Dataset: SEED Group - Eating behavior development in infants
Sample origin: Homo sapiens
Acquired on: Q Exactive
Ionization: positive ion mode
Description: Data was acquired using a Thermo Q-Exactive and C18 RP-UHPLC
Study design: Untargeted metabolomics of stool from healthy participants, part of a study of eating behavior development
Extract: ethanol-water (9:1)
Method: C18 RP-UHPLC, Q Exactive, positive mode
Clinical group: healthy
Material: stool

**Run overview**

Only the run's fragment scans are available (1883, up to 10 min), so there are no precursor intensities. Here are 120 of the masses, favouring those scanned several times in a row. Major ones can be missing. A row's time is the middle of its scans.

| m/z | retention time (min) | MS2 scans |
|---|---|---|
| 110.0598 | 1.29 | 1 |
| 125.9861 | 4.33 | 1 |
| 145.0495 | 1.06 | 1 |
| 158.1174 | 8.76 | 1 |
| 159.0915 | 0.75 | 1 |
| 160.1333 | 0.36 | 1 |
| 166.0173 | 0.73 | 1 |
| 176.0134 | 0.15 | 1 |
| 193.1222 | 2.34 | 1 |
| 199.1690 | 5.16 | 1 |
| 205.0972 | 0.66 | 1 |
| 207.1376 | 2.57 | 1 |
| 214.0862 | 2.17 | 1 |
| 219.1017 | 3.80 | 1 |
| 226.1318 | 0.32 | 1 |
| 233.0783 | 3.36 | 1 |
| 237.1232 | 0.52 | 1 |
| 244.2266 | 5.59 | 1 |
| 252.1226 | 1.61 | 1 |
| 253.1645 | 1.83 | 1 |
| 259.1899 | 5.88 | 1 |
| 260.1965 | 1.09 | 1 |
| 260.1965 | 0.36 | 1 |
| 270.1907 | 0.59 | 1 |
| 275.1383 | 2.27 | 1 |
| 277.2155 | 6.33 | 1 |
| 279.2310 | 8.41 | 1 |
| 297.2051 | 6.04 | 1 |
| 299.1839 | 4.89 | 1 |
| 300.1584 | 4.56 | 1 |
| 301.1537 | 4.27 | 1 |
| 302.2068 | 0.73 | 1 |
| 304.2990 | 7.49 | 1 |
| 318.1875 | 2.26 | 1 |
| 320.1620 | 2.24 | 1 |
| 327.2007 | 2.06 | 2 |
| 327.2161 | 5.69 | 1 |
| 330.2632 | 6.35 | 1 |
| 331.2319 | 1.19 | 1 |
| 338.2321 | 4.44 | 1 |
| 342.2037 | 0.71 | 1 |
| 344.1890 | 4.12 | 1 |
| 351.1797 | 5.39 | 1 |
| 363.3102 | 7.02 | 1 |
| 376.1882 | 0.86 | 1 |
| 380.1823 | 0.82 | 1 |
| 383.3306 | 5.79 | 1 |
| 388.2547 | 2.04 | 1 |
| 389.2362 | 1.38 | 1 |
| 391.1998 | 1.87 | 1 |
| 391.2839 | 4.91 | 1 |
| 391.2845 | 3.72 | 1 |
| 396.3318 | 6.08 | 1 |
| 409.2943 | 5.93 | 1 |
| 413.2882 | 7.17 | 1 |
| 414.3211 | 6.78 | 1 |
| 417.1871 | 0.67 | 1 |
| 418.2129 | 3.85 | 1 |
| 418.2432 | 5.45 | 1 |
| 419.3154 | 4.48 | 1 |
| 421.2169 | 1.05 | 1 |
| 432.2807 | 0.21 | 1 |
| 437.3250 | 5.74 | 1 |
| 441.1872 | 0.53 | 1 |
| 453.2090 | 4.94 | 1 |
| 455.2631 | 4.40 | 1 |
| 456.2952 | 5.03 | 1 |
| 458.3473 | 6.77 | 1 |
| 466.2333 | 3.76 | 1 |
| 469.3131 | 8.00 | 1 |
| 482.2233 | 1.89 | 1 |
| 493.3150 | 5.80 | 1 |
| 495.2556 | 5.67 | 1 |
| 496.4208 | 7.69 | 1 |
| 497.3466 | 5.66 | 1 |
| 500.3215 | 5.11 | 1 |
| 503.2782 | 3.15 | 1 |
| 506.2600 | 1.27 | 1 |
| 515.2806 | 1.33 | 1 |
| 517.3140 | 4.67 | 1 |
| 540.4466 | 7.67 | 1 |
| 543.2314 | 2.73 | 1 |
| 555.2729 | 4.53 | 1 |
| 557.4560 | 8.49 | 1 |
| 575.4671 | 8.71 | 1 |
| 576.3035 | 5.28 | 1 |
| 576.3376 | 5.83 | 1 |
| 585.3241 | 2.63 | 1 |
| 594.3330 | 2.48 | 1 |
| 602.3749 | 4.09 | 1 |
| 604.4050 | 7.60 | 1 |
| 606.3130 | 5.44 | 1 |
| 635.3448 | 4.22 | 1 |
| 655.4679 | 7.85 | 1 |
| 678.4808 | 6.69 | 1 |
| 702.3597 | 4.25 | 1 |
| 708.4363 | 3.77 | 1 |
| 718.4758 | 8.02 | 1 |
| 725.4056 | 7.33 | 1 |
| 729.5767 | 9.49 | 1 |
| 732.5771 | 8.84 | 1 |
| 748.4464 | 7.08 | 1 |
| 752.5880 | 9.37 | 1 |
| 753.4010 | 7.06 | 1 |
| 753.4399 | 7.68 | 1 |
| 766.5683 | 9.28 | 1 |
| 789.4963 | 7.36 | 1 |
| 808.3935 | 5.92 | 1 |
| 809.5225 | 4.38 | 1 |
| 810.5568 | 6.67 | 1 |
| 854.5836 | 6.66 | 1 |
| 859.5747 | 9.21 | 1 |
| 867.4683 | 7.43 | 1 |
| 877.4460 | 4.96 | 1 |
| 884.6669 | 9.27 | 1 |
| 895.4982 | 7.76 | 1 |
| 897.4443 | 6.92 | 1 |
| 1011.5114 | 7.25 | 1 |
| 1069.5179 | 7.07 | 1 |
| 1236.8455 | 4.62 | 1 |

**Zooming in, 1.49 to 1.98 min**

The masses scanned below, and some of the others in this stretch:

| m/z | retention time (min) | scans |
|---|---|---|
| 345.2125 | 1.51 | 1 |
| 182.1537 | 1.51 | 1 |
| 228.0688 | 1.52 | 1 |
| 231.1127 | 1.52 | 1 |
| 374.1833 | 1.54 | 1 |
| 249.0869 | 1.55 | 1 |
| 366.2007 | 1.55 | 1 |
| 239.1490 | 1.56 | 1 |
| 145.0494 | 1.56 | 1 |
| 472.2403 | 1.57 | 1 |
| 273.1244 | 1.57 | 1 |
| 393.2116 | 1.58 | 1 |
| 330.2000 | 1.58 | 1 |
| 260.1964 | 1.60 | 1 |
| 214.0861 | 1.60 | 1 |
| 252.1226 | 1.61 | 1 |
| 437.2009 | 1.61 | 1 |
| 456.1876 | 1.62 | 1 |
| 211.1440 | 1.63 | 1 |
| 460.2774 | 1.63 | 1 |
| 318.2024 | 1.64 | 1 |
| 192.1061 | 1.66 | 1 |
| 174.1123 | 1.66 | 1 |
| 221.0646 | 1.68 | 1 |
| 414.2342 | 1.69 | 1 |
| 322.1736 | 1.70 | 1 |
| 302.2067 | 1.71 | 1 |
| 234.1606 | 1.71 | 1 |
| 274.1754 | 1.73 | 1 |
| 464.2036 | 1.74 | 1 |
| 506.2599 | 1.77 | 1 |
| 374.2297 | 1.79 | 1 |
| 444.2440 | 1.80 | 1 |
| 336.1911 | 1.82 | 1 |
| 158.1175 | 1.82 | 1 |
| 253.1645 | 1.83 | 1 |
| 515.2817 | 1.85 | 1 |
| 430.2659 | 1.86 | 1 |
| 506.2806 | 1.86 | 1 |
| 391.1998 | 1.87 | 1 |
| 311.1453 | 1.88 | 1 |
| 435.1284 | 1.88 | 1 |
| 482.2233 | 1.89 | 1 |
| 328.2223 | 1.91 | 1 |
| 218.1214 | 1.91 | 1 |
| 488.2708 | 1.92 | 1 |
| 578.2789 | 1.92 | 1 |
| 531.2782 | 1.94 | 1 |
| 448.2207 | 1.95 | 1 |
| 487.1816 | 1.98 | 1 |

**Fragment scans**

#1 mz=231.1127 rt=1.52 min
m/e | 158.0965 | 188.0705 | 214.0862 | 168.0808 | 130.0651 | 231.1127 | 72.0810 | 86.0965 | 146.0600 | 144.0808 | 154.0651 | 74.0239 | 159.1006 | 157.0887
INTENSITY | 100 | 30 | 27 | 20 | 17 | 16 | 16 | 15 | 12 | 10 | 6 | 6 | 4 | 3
Putatively Tetrahydroharman-3-carboxylic acid (C13H14N2O2, [M+H]+): CC1NC(C(=O)O)Cc2c1[nH]c1ccccc21.
Annotated peaks:
74.0239 C2H4NO2+
130.0651 C9H8N+ indolylmethyl (quinolinium)
144.0808 C10H10N+
146.0600 C9H8NO+
154.0651 C11H8N+
158.0965 C11H12N+
168.0808 C12H10N+
188.0705 C11H10NO2+
214.0862 C13H12NO2+
231.1127 C13H15N2O2+ (precursor)

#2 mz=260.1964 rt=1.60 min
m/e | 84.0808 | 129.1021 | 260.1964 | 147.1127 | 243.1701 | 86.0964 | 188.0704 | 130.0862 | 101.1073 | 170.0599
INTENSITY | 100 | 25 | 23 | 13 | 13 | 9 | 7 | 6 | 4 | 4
C12H25N3O3, seen as [M+H]+. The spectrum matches H-Lys-Leu-OH, CC(C)CC(NC(=O)C(N)CCCCN)C(=O)O (MSI level 2). Alternative with the same formula: Lysyl-Isoleucine (CCC(C)C(NC(=O)C(N)CCCCN)C(=O)O).
Annotated peaks:
84.0808 C5H10N+
86.0964 C5H12N+
101.1073 C5H13N2+
129.1021 C6H13N2O+
130.0862 C6H12NO2+
147.1127 C6H15N2O2+
243.1701 C12H23N2O3+
260.1964 C12H26N3O3+ (precursor)

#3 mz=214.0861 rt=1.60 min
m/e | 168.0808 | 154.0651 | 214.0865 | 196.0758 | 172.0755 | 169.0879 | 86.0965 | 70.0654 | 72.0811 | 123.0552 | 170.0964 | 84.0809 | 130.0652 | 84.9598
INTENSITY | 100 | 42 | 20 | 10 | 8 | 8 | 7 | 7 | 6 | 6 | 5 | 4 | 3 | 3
Elutes with scan 1, and the two masses fit one molecule, C13H14N2O2, as [M+H]+ there and [M+H-NH3]+ here. That would make the ion C13H12NO2+.
Annotated peaks:
154.0651 C11H8N+
168.0808 C12H10N+
170.0964 C12H12N+
172.0755 C11H10NO+
196.0758 C13H10NO+
214.0865 C13H12NO2+ (precursor)

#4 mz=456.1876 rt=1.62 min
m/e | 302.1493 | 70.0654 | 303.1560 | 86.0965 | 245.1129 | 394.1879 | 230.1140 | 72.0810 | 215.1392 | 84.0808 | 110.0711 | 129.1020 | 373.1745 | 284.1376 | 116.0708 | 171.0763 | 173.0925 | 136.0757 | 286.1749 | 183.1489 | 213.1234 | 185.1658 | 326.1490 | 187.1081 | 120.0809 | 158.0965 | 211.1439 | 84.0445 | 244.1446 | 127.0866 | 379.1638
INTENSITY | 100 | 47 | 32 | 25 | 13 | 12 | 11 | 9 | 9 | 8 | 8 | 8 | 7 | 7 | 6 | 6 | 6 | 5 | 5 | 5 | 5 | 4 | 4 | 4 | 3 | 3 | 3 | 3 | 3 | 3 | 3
Low-mass fragments fit 171.0763 C7H11N2O3+, 116.0708 C5H10NO2+, 110.0711 C5H8N3+, 86.0965 C5H12N+, 84.0808 C5H10N+, 72.0810 C4H10N+, 70.0654 C4H8N+. Possible markers: 86.0965 (leucine or isoleucine immonium), 70.0654 (proline immonium). Formula candidates: C22H26N5O6+ 0.17. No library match.

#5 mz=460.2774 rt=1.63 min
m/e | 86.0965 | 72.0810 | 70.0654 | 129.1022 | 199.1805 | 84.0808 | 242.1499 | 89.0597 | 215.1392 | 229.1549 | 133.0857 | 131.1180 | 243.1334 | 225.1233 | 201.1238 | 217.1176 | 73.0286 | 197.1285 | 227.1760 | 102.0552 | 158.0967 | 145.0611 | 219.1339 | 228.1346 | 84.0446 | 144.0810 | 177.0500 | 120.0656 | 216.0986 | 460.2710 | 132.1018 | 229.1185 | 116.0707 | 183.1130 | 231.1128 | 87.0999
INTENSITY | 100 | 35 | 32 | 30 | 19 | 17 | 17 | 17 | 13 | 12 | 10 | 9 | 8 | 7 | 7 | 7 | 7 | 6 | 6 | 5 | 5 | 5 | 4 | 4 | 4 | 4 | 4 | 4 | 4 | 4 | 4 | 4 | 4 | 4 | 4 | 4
Best ion formula, uncertain: C19H42NO11+. A better scan would help confirm this. (p = 0.56).
Annotated peaks:
73.0286 C3H5O2+
89.0597 C4H9O2+
133.0857 C6H13O3+
158.0967 C11H12N+
460.2710 C19H42NO11+ (precursor)

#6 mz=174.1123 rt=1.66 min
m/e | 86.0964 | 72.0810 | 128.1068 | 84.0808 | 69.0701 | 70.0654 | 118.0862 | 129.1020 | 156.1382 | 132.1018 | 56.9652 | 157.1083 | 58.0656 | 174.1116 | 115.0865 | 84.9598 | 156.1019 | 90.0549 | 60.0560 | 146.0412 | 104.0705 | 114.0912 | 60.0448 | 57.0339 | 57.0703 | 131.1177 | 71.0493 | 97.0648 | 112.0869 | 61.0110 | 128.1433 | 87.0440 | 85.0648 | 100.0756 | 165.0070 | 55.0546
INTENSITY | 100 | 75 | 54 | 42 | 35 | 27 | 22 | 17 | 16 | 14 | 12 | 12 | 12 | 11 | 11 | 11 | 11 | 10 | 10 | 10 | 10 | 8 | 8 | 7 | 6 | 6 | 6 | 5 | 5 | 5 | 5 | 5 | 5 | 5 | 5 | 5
Likely formula C8H15NO3 ([M+H]+, ion C8H16NO3+). (p = 0.95).
Ranked candidates for C8H15NO3 [M+H]+:
20% 2-(propanoylamino)pentanoic acid, CCCC(NC(=O)CC)C(=O)O
5% 3-methyl-2-(propanoylamino)butanoic acid, CCC(=O)NC(C(=O)O)C(C)C
75% other
Annotated peaks:
55.0546 C4H7+
57.0339 C3H5O+
57.0703 C4H9+
58.0656 C3H8N+
60.0448 C2H6NO+
69.0701 C5H9+
70.0654 C4H8N+
71.0493 C4H7O+
72.0810 C4H10N+
84.0808 C5H10N+
85.0648 C5H9O+
86.0964 C5H12N+
87.0440 C4H7O2+
90.0549 C3H8NO2+
97.0648 C6H9O+
100.0756 C5H10NO+
104.0705 C4H10NO2+
114.0912 C6H12NO+
118.0862 C5H12NO2+
128.1068 C7H14NO+
132.1018 C6H14NO2+
156.1019 C8H14NO2+
174.1116 C8H16NO3+ (precursor)

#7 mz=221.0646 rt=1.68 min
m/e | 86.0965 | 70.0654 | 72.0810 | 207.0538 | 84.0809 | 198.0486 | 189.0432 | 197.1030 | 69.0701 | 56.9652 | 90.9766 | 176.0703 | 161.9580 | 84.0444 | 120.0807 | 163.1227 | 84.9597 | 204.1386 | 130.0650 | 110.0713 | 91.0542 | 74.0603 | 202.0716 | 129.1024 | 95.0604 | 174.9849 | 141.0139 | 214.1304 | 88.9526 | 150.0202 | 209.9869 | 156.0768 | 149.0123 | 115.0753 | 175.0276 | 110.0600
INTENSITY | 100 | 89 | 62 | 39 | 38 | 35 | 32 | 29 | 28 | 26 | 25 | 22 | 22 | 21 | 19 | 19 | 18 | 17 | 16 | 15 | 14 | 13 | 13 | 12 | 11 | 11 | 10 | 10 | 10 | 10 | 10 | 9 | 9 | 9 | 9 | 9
Low-mass fragments fit 95.0604 C5H7N2+, 91.0542 C7H7+, 84.0444 C4H6NO+, 74.0603 C3H8NO+, 70.0654 C4H8N+, 69.0701 C5H9+. Possible markers: 84.0444 (glutamate or glutamine fragment), 70.0654 (proline immonium). No formula scored well. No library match.

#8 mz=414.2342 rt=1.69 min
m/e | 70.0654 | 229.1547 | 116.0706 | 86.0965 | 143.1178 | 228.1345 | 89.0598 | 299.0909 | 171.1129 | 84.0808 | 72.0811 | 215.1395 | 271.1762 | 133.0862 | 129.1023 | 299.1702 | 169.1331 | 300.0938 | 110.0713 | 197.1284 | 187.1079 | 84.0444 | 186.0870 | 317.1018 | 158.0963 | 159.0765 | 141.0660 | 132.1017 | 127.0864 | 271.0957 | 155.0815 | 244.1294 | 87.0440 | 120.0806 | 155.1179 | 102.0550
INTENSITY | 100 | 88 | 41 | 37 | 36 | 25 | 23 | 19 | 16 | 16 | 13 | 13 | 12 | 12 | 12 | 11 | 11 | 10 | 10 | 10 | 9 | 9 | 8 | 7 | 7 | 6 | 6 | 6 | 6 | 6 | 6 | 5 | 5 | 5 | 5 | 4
Likely formula C18H31N5O6 ([M+H]+, ion C18H32N5O6+). (p = 0.93).
Annotated peaks:
70.0654 C4H8N+
72.0811 C4H10N+
84.0444 C4H6NO+
84.0808 C5H10N+
86.0965 C5H12N+
87.0440 C4H7O2+
89.0598 C4H9O2+
102.0550 C4H8NO2+
110.0713 C5H8N3+
116.0706 C5H10NO2+
120.0806 C8H10N+
127.0864 C6H11N2O+
129.1023 C6H13N2O+
132.1017 C6H14NO2+
133.0862 C6H13O3+
141.0660 C6H9N2O2+
143.1178 C7H15N2O+
155.0815 C7H11N2O2+
155.1179 C8H15N2O+
158.0963 C11H12N+
159.0765 C6H11N2O3+
169.1331 C9H17N2O+
171.1129 C8H15N2O2+
186.0870 C7H12N3O3+
187.1079 C8H15N2O3+
197.1284 C10H17N2O2+
215.1395 C10H19N2O3+
228.1345 C10H18N3O3+
229.1547 C11H21N2O3+
244.1294 C10H18N3O4+
271.1762 C12H23N4O3+
299.1702 C13H23N4O4+

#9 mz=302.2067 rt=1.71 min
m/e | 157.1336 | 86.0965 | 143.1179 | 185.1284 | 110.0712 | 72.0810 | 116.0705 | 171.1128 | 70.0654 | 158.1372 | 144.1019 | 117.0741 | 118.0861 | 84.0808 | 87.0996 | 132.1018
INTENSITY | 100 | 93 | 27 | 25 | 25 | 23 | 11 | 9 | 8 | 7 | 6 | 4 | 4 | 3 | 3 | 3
Likely formula C14H27N3O4 ([M+H]+, ion C14H28N3O4+). (p = 0.98).
Annotated peaks:
70.0654 C4H8N+
72.0810 C4H10N+
86.0965 C5H12N+
110.0712 C5H8N3+
116.0705 C5H10NO2+
118.0861 C5H12NO2+
143.1179 C7H15N2O+
144.1019 C7H14NO2+
157.1336 C8H17N2O+
171.1128 C8H15N2O2+
185.1284 C9H17N2O2+

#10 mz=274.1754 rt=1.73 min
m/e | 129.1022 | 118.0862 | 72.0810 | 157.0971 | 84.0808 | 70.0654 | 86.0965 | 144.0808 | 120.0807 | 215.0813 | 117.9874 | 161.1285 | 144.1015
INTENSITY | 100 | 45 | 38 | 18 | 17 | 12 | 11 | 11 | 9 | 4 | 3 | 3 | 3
Likely formula C12H23N3O4 ([M+H]+, ion C12H24N3O4+). (p = 0.95).
Ranked candidates for C12H23N3O4 [M+H]+:
45% Gly-Val-Val, CC(C)C(NC(=O)C(NC(=O)CN)C(C)C)C(=O)O
5% Val-Gly-Val, CC(C)C(N)C(=O)NCC(=O)NC(C(=O)O)C(C)C
50% other
Annotated peaks:
70.0654 C4H8N+
72.0810 C4H10N+
84.0808 C5H10N+
86.0965 C5H12N+
118.0862 C5H12NO2+
120.0807 C8H10N+
129.1022 C6H13N2O+
144.0808 C10H10N+
157.0971 C7H13N2O2+

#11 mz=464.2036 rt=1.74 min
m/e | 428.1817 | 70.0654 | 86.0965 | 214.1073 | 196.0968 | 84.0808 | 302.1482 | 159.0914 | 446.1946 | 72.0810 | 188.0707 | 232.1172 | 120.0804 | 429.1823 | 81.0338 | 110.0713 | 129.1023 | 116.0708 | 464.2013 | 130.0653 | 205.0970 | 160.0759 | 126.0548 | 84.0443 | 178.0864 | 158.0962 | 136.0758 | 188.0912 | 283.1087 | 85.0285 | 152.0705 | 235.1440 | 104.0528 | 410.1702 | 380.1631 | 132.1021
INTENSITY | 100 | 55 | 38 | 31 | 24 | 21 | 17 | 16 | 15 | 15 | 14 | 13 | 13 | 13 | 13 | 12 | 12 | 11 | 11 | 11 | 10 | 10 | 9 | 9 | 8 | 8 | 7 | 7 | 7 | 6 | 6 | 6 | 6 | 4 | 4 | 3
Likely formula C22H29N3O8 ([M+H]+, ion C22H30N3O8+). (p = 0.98).
Ranked candidates for C22H29N3O8 [M+H]+:
7% O=C(O)C(Cc1c[nH]c2ccccc12)NC(=O)C1CCCN1CC(=O)C(O)C(O)C(O)CO (in silico)
4% O=C(O)C(Cc1c[nH]c2ccccc12)NC(=O)C1CCCN1CC1(O)OC(CO)C(O)C1O (in silico)
89% other
Annotated peaks:
70.0654 C4H8N+
72.0810 C4H10N+
81.0338 C5H5O+
84.0443 C4H6NO+
84.0808 C5H10N+
85.0285 C4H5O2+
86.0965 C5H12N+
110.0713 C5H8N3+
116.0708 C5H10NO2+
120.0804 C8H10N+
126.0548 C6H8NO2+
129.1023 C6H13N2O+
130.0653 C9H8N+
136.0758 C8H10NO+
152.0705 C8H10NO2+
158.0962 C11H12N+
159.0914 C10H11N2+
160.0759 C10H10NO+
178.0864 C10H12NO2+
188.0707 C11H10NO2+
188.0912 C8H14NO4+
196.0968 C10H14NO3+
205.0970 C11H13N2O2+
214.1073 C10H16NO4+
232.1172 C10H18NO5+
235.1440 C13H19N2O2+
283.1087 C16H15N2O3+
302.1482 C16H20N3O3+
428.1817 C22H26N3O6+
446.1946 C22H28N3O7+
464.2013 C22H30N3O8+ (precursor)

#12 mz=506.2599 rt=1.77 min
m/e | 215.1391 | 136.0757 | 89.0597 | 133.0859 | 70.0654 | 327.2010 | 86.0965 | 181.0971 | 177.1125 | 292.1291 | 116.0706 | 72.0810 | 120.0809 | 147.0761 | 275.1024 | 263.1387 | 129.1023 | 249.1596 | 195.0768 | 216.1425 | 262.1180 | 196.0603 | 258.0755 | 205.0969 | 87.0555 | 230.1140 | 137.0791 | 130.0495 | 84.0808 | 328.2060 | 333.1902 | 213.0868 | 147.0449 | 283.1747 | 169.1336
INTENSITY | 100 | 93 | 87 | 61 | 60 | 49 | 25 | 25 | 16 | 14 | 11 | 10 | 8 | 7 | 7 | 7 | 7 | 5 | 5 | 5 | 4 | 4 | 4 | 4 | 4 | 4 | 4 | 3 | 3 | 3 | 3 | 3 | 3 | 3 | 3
Likely formula C24H35N5O7 ([M+H]+, ion C24H36N5O7+). (p = 0.90).
Ranked candidates for C24H35N5O7 [M+H]+:
20% CC(C)C(NC(=O)C1CCCN1C(=O)C(CCC(N)=O)NC(=O)C(N)Cc1ccc(O)cc1)C(=O)O (in silico)
4% CC(C)C(NC(=O)C(CCC(N)=O)NC(=O)C(N)Cc1ccc(O)cc1)C(=O)N1CCCC1C(=O)O
76% other
Annotated peaks:
70.0654 C4H8N+
72.0810 C4H10N+
86.0965 C5H12N+
116.0706 C5H10NO2+
120.0809 C8H10N+
129.1023 C6H13N2O+
136.0757 C8H10NO+
147.0761 C5H11N2O3+
181.0971 C9H13N2O2+
195.0768 C9H11N2O3+
196.0603 C9H10NO4+
215.1391 C10H19N2O3+
249.1596 C14H21N2O2+
258.0755 C14H12NO4+
262.1180 C13H16N3O3+
263.1387 C14H19N2O3+
275.1024 C14H15N2O4+
292.1291 C14H18N3O4+
327.2010 C15H27N4O4+

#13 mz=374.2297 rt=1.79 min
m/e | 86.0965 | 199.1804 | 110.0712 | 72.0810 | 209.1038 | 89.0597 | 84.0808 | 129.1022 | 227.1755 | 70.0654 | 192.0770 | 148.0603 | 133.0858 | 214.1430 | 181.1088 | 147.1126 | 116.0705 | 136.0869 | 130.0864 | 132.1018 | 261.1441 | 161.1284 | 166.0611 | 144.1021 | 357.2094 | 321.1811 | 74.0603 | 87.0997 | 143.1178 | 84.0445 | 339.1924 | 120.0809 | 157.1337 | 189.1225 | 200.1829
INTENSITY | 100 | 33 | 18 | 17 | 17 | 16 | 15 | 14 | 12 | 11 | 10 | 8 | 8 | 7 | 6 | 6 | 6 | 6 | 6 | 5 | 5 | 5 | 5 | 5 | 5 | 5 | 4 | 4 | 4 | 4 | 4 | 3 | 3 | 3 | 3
Likely formula C17H31N3O6 ([M+H]+, ion C17H32N3O6+). (p = 0.91).
Ranked candidates for C17H31N3O6 [M+H]+:
11% Leu-Leu-Glu, CC(C)CC(N)C(=O)NC(CC(C)C)C(=O)NC(CCC(=O)O)C(=O)O
6% Ile-Leu-Glu, CCC(C)C(N)C(=O)NC(CC(C)C)C(=O)NC(CCC(=O)O)C(=O)O
4% Ile-Ile-Glu, CCC(C)C(N)C(=O)NC(C(=O)NC(CCC(=O)O)C(=O)O)C(C)CC
79% other
Annotated peaks:
70.0654 C4H8N+
72.0810 C4H10N+
74.0603 C3H8NO+
84.0808 C5H10N+
86.0965 C5H12N+
89.0597 C4H9O2+
110.0712 C5H8N3+
116.0705 C5H10NO2+
129.1022 C6H13N2O+
130.0864 C6H12NO2+
132.1018 C6H14NO2+
133.0858 C6H13O3+
136.0869 C7H10N3+
143.1178 C7H15N2O+
144.1021 C7H14NO2+
147.1126 C6H15N2O2+
148.0603 C5H10NO4+
161.1284 C7H17N2O2+
166.0611 C7H8N3O2+
192.0770 C9H10N3O2+
199.1804 C11H23N2O+
209.1038 C11H15NO3+•
214.1430 C11H20NO3+
227.1755 C12H23N2O2+
261.1441 C11H21N2O5+
321.1811 C17H25N2O4+

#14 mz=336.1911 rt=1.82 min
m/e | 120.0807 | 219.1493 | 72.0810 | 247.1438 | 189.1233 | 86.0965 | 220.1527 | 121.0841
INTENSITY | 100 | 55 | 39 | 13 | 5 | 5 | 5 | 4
Likely formula C17H25N3O4 ([M+H]+, ion C17H26N3O4+). (p = 1.00).
Ranked candidates for C17H25N3O4 [M+H]+:
45% Phe-Val-Ala, CC(NC(=O)C(NC(=O)C(N)Cc1ccccc1)C(C)C)C(=O)O
8% Phe-Ala-Val, CC(NC(=O)C(N)Cc1ccccc1)C(=O)NC(C(=O)O)C(C)C
47% other
Annotated peaks:
72.0810 C4H10N+
86.0965 C5H12N+
120.0807 C8H10N+
189.1233 C8H17N2O3+
219.1493 C13H19N2O+
247.1438 C14H19N2O2+

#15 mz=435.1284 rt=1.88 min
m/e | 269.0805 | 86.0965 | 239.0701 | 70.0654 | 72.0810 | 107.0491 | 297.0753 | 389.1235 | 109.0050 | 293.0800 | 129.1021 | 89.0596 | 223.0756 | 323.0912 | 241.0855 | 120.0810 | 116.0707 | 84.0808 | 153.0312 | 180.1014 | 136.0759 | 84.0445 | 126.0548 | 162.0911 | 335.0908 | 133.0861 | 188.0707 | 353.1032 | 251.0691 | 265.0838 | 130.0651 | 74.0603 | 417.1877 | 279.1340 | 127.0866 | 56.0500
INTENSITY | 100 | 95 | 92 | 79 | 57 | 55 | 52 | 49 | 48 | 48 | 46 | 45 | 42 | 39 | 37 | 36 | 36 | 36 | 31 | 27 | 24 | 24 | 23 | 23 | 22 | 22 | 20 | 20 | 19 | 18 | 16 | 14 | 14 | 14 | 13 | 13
Neutral losses: CH2O2 to 389.1235. Low-mass fragments fit 136.0759 C8H10NO+, 133.0861 C6H13O3+, 130.0651 C9H8N+, 120.0810 C8H10N+, 116.0707 C5H10NO2+, 89.0596 C4H9O2+, 86.0965 C5H12N+, 84.0808 C5H10N+, 84.0445 C4H6NO+, 74.0603 C3H8NO+, 72.0810 C4H10N+, 70.0654 C4H8N+, 56.0500 C3H6N+. Possible markers: 136.0759 (tyrosine immonium), 133.0861 (polyethylene glycol unit), 130.0651 (indole methylene). Formula candidates: C22H19N4O6+ 0.10. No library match.

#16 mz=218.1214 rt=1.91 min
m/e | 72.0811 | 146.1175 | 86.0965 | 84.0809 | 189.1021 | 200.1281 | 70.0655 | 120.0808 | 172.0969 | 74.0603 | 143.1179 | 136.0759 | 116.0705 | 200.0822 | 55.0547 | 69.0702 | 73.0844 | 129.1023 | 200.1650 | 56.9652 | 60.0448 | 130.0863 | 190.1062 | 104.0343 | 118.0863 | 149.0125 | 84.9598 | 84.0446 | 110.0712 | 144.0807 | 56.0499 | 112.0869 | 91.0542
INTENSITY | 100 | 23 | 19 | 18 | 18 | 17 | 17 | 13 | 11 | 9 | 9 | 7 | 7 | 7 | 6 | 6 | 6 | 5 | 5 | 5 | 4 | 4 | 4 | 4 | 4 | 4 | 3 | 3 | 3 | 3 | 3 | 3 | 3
Low-mass fragments fit 116.0705 C5H10NO2+, 86.0965 C5H12N+, 84.0809 C5H10N+, 74.0603 C3H8NO+, 72.0811 C4H10N+, 70.0655 C4H8N+, 69.0702 C5H9+, 55.0547 C4H7+. Possible markers: 86.0965 (leucine or isoleucine immonium), 84.0809 (lysine or pipecolate immonium), 70.0655 (proline immonium). Formula candidates: C10H20NO2S+ 0.37. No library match.

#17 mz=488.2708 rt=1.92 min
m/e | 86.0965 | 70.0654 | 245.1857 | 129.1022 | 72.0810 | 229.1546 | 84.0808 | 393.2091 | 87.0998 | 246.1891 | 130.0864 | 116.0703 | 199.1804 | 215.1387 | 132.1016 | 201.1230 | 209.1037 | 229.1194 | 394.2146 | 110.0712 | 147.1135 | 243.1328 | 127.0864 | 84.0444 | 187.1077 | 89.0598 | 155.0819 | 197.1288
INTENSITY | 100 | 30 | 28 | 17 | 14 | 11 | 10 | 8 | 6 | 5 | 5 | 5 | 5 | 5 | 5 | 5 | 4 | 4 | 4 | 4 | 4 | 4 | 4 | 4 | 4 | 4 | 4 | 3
Likely formula C21H37N5O8 ([M+H]+, ion C21H38N5O8+). (p = 0.91).
Annotated peaks:
70.0654 C4H8N+
72.0810 C4H10N+
84.0808 C5H10N+
86.0965 C5H12N+
110.0712 C5H8N3+
116.0703 C5H10NO2+
129.1022 C6H13N2O+
130.0864 C6H12NO2+
132.1016 C6H14NO2+
147.1135 C6H15N2O2+
199.1804 C11H23N2O+
201.1230 C9H17N2O3+
209.1037 C9H13N4O2+
215.1387 C10H19N2O3+
229.1194 C10H17N2O4+
229.1546 C11H21N2O3+
245.1857 C12H25N2O3+

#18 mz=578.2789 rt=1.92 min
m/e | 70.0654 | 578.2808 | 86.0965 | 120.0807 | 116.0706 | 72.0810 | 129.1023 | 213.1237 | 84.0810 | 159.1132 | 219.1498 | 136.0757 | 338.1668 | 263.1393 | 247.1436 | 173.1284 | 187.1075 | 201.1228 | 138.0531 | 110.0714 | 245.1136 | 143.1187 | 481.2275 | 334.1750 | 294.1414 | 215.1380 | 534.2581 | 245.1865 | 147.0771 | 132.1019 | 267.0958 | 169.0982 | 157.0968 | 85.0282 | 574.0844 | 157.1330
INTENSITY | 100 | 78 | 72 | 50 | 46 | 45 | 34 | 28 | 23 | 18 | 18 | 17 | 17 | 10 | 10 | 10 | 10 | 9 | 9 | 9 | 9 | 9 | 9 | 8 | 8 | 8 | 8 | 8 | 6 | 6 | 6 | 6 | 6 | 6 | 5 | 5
Low-mass fragments fit 143.1187 C7H15N2O+, 120.0807 C8H10N+, 116.0706 C5H10NO2+, 86.0965 C5H12N+, 85.0282 C4H5O2+, 84.0810 C5H10N+, 72.0810 C4H10N+, 70.0654 C4H8N+. Possible markers: 120.0807 (phenylalanine immonium), 86.0965 (leucine or isoleucine immonium), 84.0810 (lysine or pipecolate immonium). No formula scored well. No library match.

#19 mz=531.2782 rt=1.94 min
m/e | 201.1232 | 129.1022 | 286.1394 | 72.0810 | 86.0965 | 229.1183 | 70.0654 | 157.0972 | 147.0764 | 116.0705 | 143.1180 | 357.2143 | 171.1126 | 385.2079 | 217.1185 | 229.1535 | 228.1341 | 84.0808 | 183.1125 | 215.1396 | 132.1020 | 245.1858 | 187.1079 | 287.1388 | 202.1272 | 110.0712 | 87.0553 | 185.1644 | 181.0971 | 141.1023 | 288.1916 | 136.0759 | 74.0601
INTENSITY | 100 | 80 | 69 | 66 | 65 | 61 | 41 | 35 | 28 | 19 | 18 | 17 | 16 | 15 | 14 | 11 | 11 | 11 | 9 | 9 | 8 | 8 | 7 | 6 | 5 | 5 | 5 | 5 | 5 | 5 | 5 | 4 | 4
Likely formula C22H38N6O9 ([M+H]+, ion C22H39N6O9+). (p = 0.98). Likely class: Polypeptides.
Annotated peaks:
70.0654 C4H8N+
72.0810 C4H10N+
74.0601 C3H8NO+
84.0808 C5H10N+
86.0965 C5H12N+
87.0553 C3H7N2O+
110.0712 C5H8N3+
116.0705 C5H10NO2+
129.1022 C6H13N2O+
132.1020 C6H14NO2+
136.0759 C8H10NO+
141.1023 C7H13N2O+
143.1180 C7H15N2O+
147.0764 C5H11N2O3+
157.0972 C7H13N2O2+
171.1126 C8H15N2O2+
181.0971 C9H13N2O2+
183.1125 C9H15N2O2+
185.1644 C10H21N2O+
187.1079 C8H15N2O3+
201.1232 C9H17N2O3+
215.1396 C10H19N2O3+
228.1341 C10H18N3O3+
245.1858 C12H25N2O3+
286.1394 C12H20N3O5+
287.1388 C16H19N2O3+
288.1916 C13H26N3O4+
357.2143 C16H29N4O5+
385.2079 C17H29N4O6+

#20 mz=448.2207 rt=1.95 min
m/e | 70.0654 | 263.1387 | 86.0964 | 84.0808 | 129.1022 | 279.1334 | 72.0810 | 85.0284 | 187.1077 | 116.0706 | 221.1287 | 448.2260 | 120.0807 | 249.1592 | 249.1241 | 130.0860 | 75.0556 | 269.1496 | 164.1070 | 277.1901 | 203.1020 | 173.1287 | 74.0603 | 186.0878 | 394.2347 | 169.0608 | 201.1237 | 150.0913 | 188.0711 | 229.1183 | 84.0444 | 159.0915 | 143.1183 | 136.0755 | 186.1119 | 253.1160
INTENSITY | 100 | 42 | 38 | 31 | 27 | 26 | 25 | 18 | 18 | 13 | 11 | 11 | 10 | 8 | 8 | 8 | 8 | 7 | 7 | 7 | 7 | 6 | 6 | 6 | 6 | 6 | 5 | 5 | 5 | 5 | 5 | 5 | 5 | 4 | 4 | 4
Low-mass fragments fit 169.0608 C7H9N2O3+, 120.0807 C8H10N+, 116.0706 C5H10NO2+, 86.0964 C5H12N+, 85.0284 C4H5O2+, 84.0808 C5H10N+, 84.0444 C4H6NO+, 75.0556 C2H7N2O+, 74.0603 C3H8NO+, 72.0810 C4H10N+, 70.0654 C4H8N+. Possible markers: 86.0964 (leucine or isoleucine immonium), 84.0808 (lysine or pipecolate immonium), 70.0654 (proline immonium). No formula scored well. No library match.

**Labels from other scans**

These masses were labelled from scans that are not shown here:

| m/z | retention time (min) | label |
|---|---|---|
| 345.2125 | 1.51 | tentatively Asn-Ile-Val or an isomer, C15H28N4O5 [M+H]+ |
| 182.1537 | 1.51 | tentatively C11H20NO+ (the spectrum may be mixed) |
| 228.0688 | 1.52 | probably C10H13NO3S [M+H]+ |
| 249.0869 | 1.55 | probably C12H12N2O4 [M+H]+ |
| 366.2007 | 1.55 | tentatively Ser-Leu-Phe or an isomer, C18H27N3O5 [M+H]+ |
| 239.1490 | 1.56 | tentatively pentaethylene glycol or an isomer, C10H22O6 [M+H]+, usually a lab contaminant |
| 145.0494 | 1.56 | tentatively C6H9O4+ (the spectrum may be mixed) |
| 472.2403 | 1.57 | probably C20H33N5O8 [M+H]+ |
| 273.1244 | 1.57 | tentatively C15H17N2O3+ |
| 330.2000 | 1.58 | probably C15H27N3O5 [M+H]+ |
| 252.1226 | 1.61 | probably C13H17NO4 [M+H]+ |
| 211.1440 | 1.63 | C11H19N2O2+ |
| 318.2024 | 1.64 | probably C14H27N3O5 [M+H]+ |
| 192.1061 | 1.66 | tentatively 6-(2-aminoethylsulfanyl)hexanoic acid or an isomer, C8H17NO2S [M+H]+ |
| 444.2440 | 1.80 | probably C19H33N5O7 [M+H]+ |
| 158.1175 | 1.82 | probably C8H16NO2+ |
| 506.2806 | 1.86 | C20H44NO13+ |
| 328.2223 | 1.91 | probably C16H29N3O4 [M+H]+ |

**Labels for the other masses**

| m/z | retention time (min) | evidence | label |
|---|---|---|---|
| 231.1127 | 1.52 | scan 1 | putatively Tetrahydroharman-3-carboxylic acid, C13H14N2O2 [M+H]+ |
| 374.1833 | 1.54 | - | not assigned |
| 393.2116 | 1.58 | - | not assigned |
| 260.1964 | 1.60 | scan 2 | putatively H-Lys-Leu-OH or an isomer, C12H25N3O3 [M+H]+ |
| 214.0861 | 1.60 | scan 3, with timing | probably [M+H-NH3]+ of the molecule that gives 231.1127 (putatively Tetrahydroharman-3-carboxylic acid) |
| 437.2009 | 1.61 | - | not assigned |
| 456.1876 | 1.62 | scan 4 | not assigned |
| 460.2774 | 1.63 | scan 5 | tentatively C19H42NO11+ |
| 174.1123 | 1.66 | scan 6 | probably C8H15NO3 [M+H]+ |
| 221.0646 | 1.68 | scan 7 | not assigned |
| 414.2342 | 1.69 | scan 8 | probably C18H31N5O6 [M+H]+ |
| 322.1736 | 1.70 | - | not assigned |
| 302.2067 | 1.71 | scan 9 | probably C14H27N3O4 [M+H]+ |
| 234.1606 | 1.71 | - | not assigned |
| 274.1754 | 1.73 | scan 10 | probably C12H23N3O4 [M+H]+ |
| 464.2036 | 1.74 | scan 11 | probably C22H29N3O8 [M+H]+ |
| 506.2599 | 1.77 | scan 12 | probably C24H35N5O7 [M+H]+ |
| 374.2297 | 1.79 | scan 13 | probably C17H31N3O6 [M+H]+ |
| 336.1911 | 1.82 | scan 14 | probably C17H25N3O4 [M+H]+ |
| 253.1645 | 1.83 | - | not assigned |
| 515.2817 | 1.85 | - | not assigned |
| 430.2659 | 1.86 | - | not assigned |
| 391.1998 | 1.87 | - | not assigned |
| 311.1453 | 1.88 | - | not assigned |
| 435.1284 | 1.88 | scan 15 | not assigned |
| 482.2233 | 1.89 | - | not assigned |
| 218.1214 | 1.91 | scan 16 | not assigned |
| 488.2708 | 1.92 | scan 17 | probably C21H37N5O8 [M+H]+ |
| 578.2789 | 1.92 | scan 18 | not assigned |
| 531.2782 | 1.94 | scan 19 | probably C22H38N6O9 [M+H]+ |
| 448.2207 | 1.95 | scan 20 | not assigned |
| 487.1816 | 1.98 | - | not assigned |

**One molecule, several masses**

- At 1.52 min, 2 masses probably come from one molecule, putatively Tetrahydroharman-3-carboxylic acid (C13H14N2O2): 231.1127 [M+H]+ and 214.0861 [M+H-NH3]+.